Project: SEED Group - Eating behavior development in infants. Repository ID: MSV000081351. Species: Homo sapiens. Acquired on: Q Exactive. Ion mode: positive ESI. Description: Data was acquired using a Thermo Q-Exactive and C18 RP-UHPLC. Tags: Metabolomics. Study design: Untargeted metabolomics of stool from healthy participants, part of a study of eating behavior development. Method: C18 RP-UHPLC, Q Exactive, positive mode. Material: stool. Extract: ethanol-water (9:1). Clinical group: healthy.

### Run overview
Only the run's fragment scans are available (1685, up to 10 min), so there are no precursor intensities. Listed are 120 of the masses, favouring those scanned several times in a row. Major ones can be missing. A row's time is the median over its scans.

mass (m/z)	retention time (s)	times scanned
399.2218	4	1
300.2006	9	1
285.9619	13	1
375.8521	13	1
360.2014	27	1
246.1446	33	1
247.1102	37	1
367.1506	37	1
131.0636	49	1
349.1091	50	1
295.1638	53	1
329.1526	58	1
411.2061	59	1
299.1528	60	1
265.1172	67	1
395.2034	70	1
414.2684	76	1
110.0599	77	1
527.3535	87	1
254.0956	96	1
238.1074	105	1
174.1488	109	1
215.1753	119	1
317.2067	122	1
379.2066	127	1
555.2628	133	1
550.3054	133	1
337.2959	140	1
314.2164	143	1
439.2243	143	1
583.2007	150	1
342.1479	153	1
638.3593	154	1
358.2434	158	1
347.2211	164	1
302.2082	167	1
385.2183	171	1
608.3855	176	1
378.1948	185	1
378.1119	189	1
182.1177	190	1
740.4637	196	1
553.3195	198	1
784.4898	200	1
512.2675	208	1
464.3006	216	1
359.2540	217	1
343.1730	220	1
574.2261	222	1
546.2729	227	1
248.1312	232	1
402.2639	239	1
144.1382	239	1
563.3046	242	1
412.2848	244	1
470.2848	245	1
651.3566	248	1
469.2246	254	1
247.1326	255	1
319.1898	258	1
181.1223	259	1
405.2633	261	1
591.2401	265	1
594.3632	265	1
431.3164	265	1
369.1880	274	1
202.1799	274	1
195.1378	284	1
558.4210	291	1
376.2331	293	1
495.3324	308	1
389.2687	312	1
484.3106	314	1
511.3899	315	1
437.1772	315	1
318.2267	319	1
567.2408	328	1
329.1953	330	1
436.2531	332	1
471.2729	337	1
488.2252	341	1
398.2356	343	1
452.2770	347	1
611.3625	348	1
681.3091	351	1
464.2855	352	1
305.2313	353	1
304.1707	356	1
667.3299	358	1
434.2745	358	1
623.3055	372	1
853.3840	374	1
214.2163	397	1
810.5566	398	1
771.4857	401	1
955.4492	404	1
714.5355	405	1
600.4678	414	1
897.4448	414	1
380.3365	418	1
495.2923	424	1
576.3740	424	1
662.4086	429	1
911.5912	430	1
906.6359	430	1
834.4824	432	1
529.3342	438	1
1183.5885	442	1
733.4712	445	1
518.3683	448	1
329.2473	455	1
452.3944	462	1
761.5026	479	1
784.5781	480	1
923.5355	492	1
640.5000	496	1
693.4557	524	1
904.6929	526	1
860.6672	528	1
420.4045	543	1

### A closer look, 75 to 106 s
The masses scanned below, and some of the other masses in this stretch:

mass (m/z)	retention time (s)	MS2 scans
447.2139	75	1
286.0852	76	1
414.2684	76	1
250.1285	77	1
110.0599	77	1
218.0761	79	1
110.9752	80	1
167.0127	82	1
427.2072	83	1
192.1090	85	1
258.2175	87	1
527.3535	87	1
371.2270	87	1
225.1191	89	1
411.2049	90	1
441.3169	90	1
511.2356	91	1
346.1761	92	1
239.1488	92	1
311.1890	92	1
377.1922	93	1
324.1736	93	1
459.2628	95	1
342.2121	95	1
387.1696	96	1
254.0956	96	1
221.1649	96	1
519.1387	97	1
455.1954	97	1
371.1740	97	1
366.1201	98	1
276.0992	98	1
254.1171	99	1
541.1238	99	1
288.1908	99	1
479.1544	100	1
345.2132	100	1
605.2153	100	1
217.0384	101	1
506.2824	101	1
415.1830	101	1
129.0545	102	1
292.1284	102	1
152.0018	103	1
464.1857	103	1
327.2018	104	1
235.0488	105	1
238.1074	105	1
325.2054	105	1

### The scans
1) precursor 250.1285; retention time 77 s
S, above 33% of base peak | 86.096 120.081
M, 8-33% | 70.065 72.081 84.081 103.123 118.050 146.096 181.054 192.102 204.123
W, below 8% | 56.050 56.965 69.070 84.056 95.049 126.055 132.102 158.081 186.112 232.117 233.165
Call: Likely formula C10H19NO6 ([M+H]+, ion C10H20NO6+). Likely class: Carboxylic acids and derivatives.
Annotated peaks:
m/z 232.117 C10H18NO5+
m/z 204.123 C9H18NO4+
m/z 186.112 C9H16NO3+
m/z 158.081 C7H12NO3+
m/z 132.102 C6H14NO2+
m/z 126.055 C6H8NO2+
m/z 120.081 C8H10N+
m/z 118.050 C4H8NO3+
m/z 95.049 C6H7O+
m/z 86.096 C5H12N+
m/z 84.081 C5H10N+
m/z 72.081 C4H10N+
m/z 70.065 C4H8N+
m/z 69.070 C5H9+
m/z 56.050 C3H6N+
Chance of each structure for C10H19NO6 [M+H]+:
0.14 CCC(C)C(NC(=O)C(O)C(O)CO)C(=O)O (in silico)
0.07 Conagenin, CC(O)C(C)C(O)C(=O)NC(C)(CO)C(=O)O
0.04 CC(C)CC(NC(=O)C(O)C(O)CO)C(=O)O (in silico)
0.75 something else

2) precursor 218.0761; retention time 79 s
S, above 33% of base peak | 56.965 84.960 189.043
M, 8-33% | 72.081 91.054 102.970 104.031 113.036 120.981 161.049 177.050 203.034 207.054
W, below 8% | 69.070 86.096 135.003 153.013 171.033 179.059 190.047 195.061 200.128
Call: By mass alone: 91.054 C7H7+.

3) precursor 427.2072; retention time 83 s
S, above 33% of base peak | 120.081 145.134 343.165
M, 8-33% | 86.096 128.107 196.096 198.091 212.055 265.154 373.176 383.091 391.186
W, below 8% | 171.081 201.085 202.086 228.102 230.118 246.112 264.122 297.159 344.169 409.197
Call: Likely formula C20H30N2O8 ([M+H]+, ion C20H31N2O8+). Likely class: Carboxylic acids and derivatives.
Annotated peaks:
m/z 409.197 C20H29N2O7+
m/z 391.186 C20H27N2O6+
m/z 373.176 C20H25N2O5+
m/z 343.165 C19H23N2O4+
m/z 297.159 C18H21N2O2+
m/z 265.154 C14H21N2O3+
m/z 264.122 C14H18NO4+
m/z 246.112 C14H16NO3+
m/z 230.118 C14H16NO2+
m/z 228.102 C14H14NO2+
m/z 212.055 C9H10NO5+
m/z 202.086 C12H12NO2+
m/z 198.091 C13H12NO+
m/z 196.096 C10H14NO3+
m/z 171.081 C12H11O+
m/z 145.134 C7H17N2O+
m/z 128.107 C7H14NO+
m/z 120.081 C8H10N+
m/z 86.096 C5H12N+
Chance of each structure for C20H30N2O8 [M+H]+:
0.13 CC(C)C(NC(=O)C(Cc1ccccc1)NCC(=O)C(O)C(O)C(O)CO)C(=O)O (in silico)
0.87 something else

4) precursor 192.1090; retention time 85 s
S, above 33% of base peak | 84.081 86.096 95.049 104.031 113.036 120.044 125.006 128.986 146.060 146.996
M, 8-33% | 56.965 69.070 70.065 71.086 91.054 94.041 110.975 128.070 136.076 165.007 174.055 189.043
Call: By mass alone: 95.049 C6H7O+, 86.096 C5H12N+, 84.081 C5H10N+, 71.086 C5H11+, 70.065 C4H8N+.

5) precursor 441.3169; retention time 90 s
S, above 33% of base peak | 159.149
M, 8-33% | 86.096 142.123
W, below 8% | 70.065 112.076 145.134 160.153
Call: By mass alone: 159.149 C8H19N2O+, 145.134 C7H17N2O+, 142.123 C8H16NO+, 86.096 C5H12N+. Tentative formulas, best first: C20H45N2O8+, score 0.26.

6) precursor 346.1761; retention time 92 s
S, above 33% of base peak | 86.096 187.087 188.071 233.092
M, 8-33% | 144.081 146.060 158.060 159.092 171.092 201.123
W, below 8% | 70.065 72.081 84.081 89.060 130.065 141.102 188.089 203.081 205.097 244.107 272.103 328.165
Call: Likely formula C18H23N3O4 ([M+H]+, ion C18H24N3O4+). Likely class: Carboxylic acids and derivatives.
Annotated peaks:
m/z 328.165 C18H22N3O3+
m/z 272.103 C14H14N3O3+
m/z 244.107 C13H14N3O2+
m/z 233.092 C12H13N2O3+
m/z 205.097 C11H13N2O2+
m/z 203.081 C11H11N2O2+
m/z 201.123 C9H17N2O3+
m/z 188.071 C11H10NO2+
m/z 187.087 C11H11N2O+
m/z 171.092 C11H11N2+
m/z 159.092 C10H11N2+
m/z 158.060 C10H8NO+
m/z 146.060 C9H8NO+
m/z 144.081 C10H10N+
m/z 141.102 C7H13N2O+
m/z 130.065 C9H8N+
m/z 86.096 C5H12N+
m/z 84.081 C5H10N+
m/z 72.081 C4H10N+
m/z 70.065 C4H8N+

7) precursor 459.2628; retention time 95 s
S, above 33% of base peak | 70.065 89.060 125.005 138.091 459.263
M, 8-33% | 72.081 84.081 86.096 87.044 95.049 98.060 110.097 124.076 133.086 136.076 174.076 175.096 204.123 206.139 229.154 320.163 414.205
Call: Mass differences fit C2H7N to 414.205. By mass alone: 138.091 C8H12NO+, 136.076 C8H10NO+, 124.076 C7H10NO+, 110.097 C7H12N+, 98.060 C5H8NO+, 95.049 C6H7O+, 89.060 C4H9O2+, 87.044 C4H7O2+, 86.096 C5H12N+, 84.081 C5H10N+, 72.081 C4H10N+, 70.065 C4H8N+. Tentative formulas, best first: C21H39N4O5S+, score 0.30.

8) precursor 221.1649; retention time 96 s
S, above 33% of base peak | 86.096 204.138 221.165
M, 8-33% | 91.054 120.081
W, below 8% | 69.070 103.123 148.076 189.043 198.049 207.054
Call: The ion is C13H21N2O+. Likely class: Benzene and substituted derivatives.
Annotated peaks:
m/z 221.165 precursor
m/z 204.138 C13H18NO+
m/z 120.081 C8H10N+
m/z 103.123 C5H15N2+
m/z 91.054 C7H7+
m/z 86.096 C5H12N+
m/z 69.070 C5H9+

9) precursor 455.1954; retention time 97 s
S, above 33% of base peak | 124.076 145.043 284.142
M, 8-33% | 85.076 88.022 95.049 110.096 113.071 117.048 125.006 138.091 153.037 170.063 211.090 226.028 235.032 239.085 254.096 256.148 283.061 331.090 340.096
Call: By mass alone: 138.091 C8H12NO+, 124.076 C7H10NO+, 113.071 C5H9N2O+, 110.096 C7H12N+, 95.049 C6H7O+, 85.076 C4H9N2+. Tentative formulas, best first: C20H31N4O6S+, score 0.25.

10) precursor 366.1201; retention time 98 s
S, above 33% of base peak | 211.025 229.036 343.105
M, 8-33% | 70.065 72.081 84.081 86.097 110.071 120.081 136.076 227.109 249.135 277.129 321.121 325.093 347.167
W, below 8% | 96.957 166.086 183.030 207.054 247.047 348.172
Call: By mass alone: 136.076 C8H10NO+, 120.081 C8H10N+, 110.071 C5H8N3+, 86.097 C5H12N+, 84.081 C5H10N+, 72.081 C4H10N+, 70.065 C4H8N+.

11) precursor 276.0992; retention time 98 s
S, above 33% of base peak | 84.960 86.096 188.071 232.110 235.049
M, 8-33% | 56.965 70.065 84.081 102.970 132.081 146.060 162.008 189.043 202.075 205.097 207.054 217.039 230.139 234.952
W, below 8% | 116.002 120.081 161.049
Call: Mass differences fit CO2 to 232.110. By mass alone: 132.081 C9H10N+, 120.081 C8H10N+, 86.096 C5H12N+, 84.081 C5H10N+, 70.065 C4H8N+.

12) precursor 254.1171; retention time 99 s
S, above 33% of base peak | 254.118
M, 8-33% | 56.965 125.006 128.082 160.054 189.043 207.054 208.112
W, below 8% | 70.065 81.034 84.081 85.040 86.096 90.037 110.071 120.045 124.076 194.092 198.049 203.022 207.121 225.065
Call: Mass differences fit CH2O2 to 208.112. By mass alone: 124.076 C7H10NO+, 110.071 C5H8N3+, 86.096 C5H12N+, 84.081 C5H10N+, 81.034 C5H5O+, 70.065 C4H8N+.

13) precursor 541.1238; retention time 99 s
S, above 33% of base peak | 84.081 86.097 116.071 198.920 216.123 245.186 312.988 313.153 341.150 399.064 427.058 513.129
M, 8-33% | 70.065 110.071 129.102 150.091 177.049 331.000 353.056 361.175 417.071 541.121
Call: Mass differences fit CO to 513.129. By mass alone: 150.091 C9H12NO+, 129.102 C6H13N2O+, 116.071 C5H10NO2+, 110.071 C5H8N3+, 86.097 C5H12N+, 84.081 C5H10N+, 70.065 C4H8N+.

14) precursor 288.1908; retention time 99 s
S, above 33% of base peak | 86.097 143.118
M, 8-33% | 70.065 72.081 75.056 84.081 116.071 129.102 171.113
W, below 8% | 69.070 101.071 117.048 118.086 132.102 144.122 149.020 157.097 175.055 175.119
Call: Likely formula C13H25N3O4 ([M+H]+, ion C13H26N3O4+).
Annotated peaks:
m/z 171.113 C8H15N2O2+
m/z 157.097 C7H13N2O2+
m/z 143.118 C7H15N2O+
m/z 132.102 C6H14NO2+
m/z 129.102 C6H13N2O+
m/z 118.086 C5H12NO2+
m/z 116.071 C5H10NO2+
m/z 101.071 C4H9N2O+
m/z 86.097 C5H12N+
m/z 84.081 C5H10N+
m/z 75.056 C2H7N2O+
m/z 72.081 C4H10N+
m/z 70.065 C4H8N+
Chance of each structure for C13H25N3O4 [M+H]+:
0.23 Gly-Ile-Val, CCC(C)C(NC(=O)CN)C(=O)NC(C(=O)O)C(C)C
0.07 Gly-Leu-Val, CC(C)CC(NC(=O)CN)C(=O)NC(C(=O)O)C(C)C
0.70 something else

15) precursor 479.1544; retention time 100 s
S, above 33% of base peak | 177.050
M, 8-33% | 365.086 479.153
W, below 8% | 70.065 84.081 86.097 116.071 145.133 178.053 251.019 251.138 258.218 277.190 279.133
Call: By mass alone: 116.071 C5H10NO2+, 86.097 C5H12N+.

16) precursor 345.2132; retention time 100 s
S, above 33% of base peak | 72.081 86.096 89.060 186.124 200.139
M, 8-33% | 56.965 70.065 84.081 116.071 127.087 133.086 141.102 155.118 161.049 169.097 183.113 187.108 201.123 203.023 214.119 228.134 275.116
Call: Likely formula C15H28N4O5 ([M+H]+, ion C15H29N4O5+).
Annotated peaks:
m/z 228.134 C10H18N3O3+
m/z 214.119 C9H16N3O3+
m/z 201.123 C9H17N2O3+
m/z 200.139 C9H18N3O2+
m/z 187.108 C8H15N2O3+
m/z 186.124 C8H16N3O2+
m/z 183.113 C9H15N2O2+
m/z 169.097 C8H13N2O2+
m/z 155.118 C8H15N2O+
m/z 141.102 C7H13N2O+
m/z 127.087 C6H11N2O+
m/z 116.071 C5H10NO2+
m/z 89.060 C4H9O2+
m/z 86.096 C5H12N+
m/z 84.081 C5H10N+
m/z 72.081 C4H10N+
m/z 70.065 C4H8N+

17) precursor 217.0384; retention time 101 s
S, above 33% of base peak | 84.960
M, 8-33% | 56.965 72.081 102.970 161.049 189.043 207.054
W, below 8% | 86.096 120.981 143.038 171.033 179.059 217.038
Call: Likely calcium adduct ion: CaC7H13O5+.

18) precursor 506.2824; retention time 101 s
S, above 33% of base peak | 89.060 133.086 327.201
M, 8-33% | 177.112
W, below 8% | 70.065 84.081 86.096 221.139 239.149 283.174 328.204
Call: Likely formula C20H40O13 ([M+NH4]+, ion C20H44NO13+). Likely class: Organooxygen compounds.
Annotated peaks:
m/z 327.201 C14H31O8+
m/z 283.174 C12H27O7+
m/z 177.112 C8H17O4+
m/z 89.060 C4H9O2+
Chance of each structure for C20H40O13 [M+NH4]+:
0.20 OCCOCCOCCOCCOCCOCCOCCOC1OC(CO)C(O)C(O)C1O (in silico)
0.80 something else

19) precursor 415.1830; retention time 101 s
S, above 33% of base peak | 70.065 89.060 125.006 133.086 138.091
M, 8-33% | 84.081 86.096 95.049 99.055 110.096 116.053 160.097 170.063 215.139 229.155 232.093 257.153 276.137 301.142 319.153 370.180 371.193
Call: Mass differences fit CO2 to 371.193. By mass alone: 160.097 C7H14NO3+, 138.091 C8H12NO+, 110.096 C7H12N+, 99.055 C4H7N2O+, 95.049 C6H7O+, 89.060 C4H9O2+, 86.096 C5H12N+, 84.081 C5H10N+, 70.065 C4H8N+.

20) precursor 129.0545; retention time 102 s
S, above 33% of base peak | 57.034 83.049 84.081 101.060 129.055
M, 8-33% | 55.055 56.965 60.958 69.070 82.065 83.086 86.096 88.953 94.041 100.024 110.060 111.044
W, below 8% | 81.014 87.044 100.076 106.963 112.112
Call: Mass differences fit H2O to 111.044, CO to 101.060, CH2O2 to 83.049, C2H2O3 to 55.055. By mass alone: 111.044 C6H7O2+, 101.060 C5H9O2+, 87.044 C4H7O2+, 83.049 C5H7O+, 69.070 C5H9+, 57.034 C3H5O+, 55.055 C4H7+.

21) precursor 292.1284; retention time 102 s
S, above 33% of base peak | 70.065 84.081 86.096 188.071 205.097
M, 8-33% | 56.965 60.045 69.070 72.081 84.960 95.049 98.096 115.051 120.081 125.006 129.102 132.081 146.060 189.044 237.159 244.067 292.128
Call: [M+H]+ of C14H17N3O4; a weak lead is NC(CO)C(=O)NC(Cc1c[nH]c2ccccc12)C(=O)O or something close to it.
Annotated peaks:
m/z 292.128 precursor
m/z 205.097 C11H13N2O2+
m/z 188.071 C11H10NO2+
m/z 146.060 C9H8NO+
m/z 132.081 C9H10N+
m/z 129.102 C6H13N2O+
m/z 120.081 C8H10N+
m/z 115.051 C4H7N2O2+
m/z 98.096 C6H12N+
m/z 95.049 C6H7O+
m/z 86.096 C5H12N+
m/z 84.081 C5H10N+
m/z 72.081 C4H10N+
m/z 70.065 C4H8N+
m/z 69.070 C5H9+
m/z 60.045 C2H6NO+

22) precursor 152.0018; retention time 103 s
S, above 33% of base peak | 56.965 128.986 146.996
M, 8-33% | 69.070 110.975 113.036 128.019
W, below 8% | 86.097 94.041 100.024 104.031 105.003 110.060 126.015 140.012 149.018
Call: Reads as metal adduct ion.

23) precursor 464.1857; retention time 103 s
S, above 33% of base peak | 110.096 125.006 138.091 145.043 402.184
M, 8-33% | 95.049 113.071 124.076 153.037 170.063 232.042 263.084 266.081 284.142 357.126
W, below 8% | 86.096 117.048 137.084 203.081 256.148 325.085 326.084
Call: Ion formula probably C22H30N3O6S+.
Annotated peaks:
m/z 402.184 C21H28N3O3S+
m/z 357.126 C19H21N2O3S+
m/z 325.085 C14H17N2O5S+
m/z 263.084 C13H15N2O2S+
m/z 256.148 C12H22N3OS+
m/z 232.042 C12H10NO2S+
m/z 203.081 C11H11N2O2+
m/z 170.063 C8H12NOS+
m/z 153.037 C8H9OS+
m/z 145.043 C5H9N2OS+
m/z 138.091 C8H12NO+
m/z 125.006 C6H5OS+
m/z 124.076 C7H10NO+
m/z 117.048 C4H9N2S+
m/z 113.071 C5H9N2O+
m/z 110.096 C7H12N+
m/z 95.049 C6H7O+
m/z 86.096 C5H12N+

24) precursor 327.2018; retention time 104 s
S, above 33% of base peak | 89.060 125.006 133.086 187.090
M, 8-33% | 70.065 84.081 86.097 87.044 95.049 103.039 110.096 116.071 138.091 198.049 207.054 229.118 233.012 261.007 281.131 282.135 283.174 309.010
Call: By mass alone: 138.091 C8H12NO+, 116.071 C5H10NO2+, 110.096 C7H12N+, 103.039 C4H7O3+, 95.049 C6H7O+, 89.060 C4H9O2+, 87.044 C4H7O2+, 86.097 C5H12N+, 84.081 C5H10N+, 70.065 C4H8N+.

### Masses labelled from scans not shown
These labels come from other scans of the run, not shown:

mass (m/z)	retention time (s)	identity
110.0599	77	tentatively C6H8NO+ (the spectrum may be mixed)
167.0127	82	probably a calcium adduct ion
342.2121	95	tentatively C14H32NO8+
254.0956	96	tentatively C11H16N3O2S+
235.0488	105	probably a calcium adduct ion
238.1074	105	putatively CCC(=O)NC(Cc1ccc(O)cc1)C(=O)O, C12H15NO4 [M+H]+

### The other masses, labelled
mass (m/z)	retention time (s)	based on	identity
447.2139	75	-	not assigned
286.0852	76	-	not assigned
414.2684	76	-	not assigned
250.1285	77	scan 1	probably C10H19NO6 [M+H]+
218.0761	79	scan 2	not assigned
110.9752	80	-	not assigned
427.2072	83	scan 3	probably C20H30N2O8 [M+H]+
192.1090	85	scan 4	not assigned
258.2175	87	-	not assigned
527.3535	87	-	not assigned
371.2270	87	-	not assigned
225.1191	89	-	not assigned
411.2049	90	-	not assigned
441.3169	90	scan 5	not assigned
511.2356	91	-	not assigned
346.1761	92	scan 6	probably C18H23N3O4 [M+H]+
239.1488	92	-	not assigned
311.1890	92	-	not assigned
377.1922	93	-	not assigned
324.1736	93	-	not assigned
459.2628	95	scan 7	not assigned
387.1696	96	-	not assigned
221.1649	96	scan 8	C13H21N2O+
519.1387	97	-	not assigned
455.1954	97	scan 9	not assigned
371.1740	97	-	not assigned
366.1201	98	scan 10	not assigned
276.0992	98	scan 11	not assigned
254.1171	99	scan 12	not assigned
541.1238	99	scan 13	not assigned
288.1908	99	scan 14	probably C13H25N3O4 [M+H]+
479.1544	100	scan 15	not assigned
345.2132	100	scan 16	probably C15H28N4O5 [M+H]+
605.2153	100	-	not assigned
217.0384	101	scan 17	probably a calcium adduct ion
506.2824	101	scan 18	probably C20H40O13 [M+NH4]+
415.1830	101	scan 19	not assigned
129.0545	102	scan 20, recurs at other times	not assigned (perhaps background, or a peak's tail)
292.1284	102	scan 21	tentatively NC(CO)C(=O)NC(Cc1c[nH]c2ccccc12)C(=O)O or an isomer, C14H17N3O4 [M+H]+
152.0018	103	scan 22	probably a metal adduct ion
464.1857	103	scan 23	tentatively C22H30N3O6S+
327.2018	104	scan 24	not assigned
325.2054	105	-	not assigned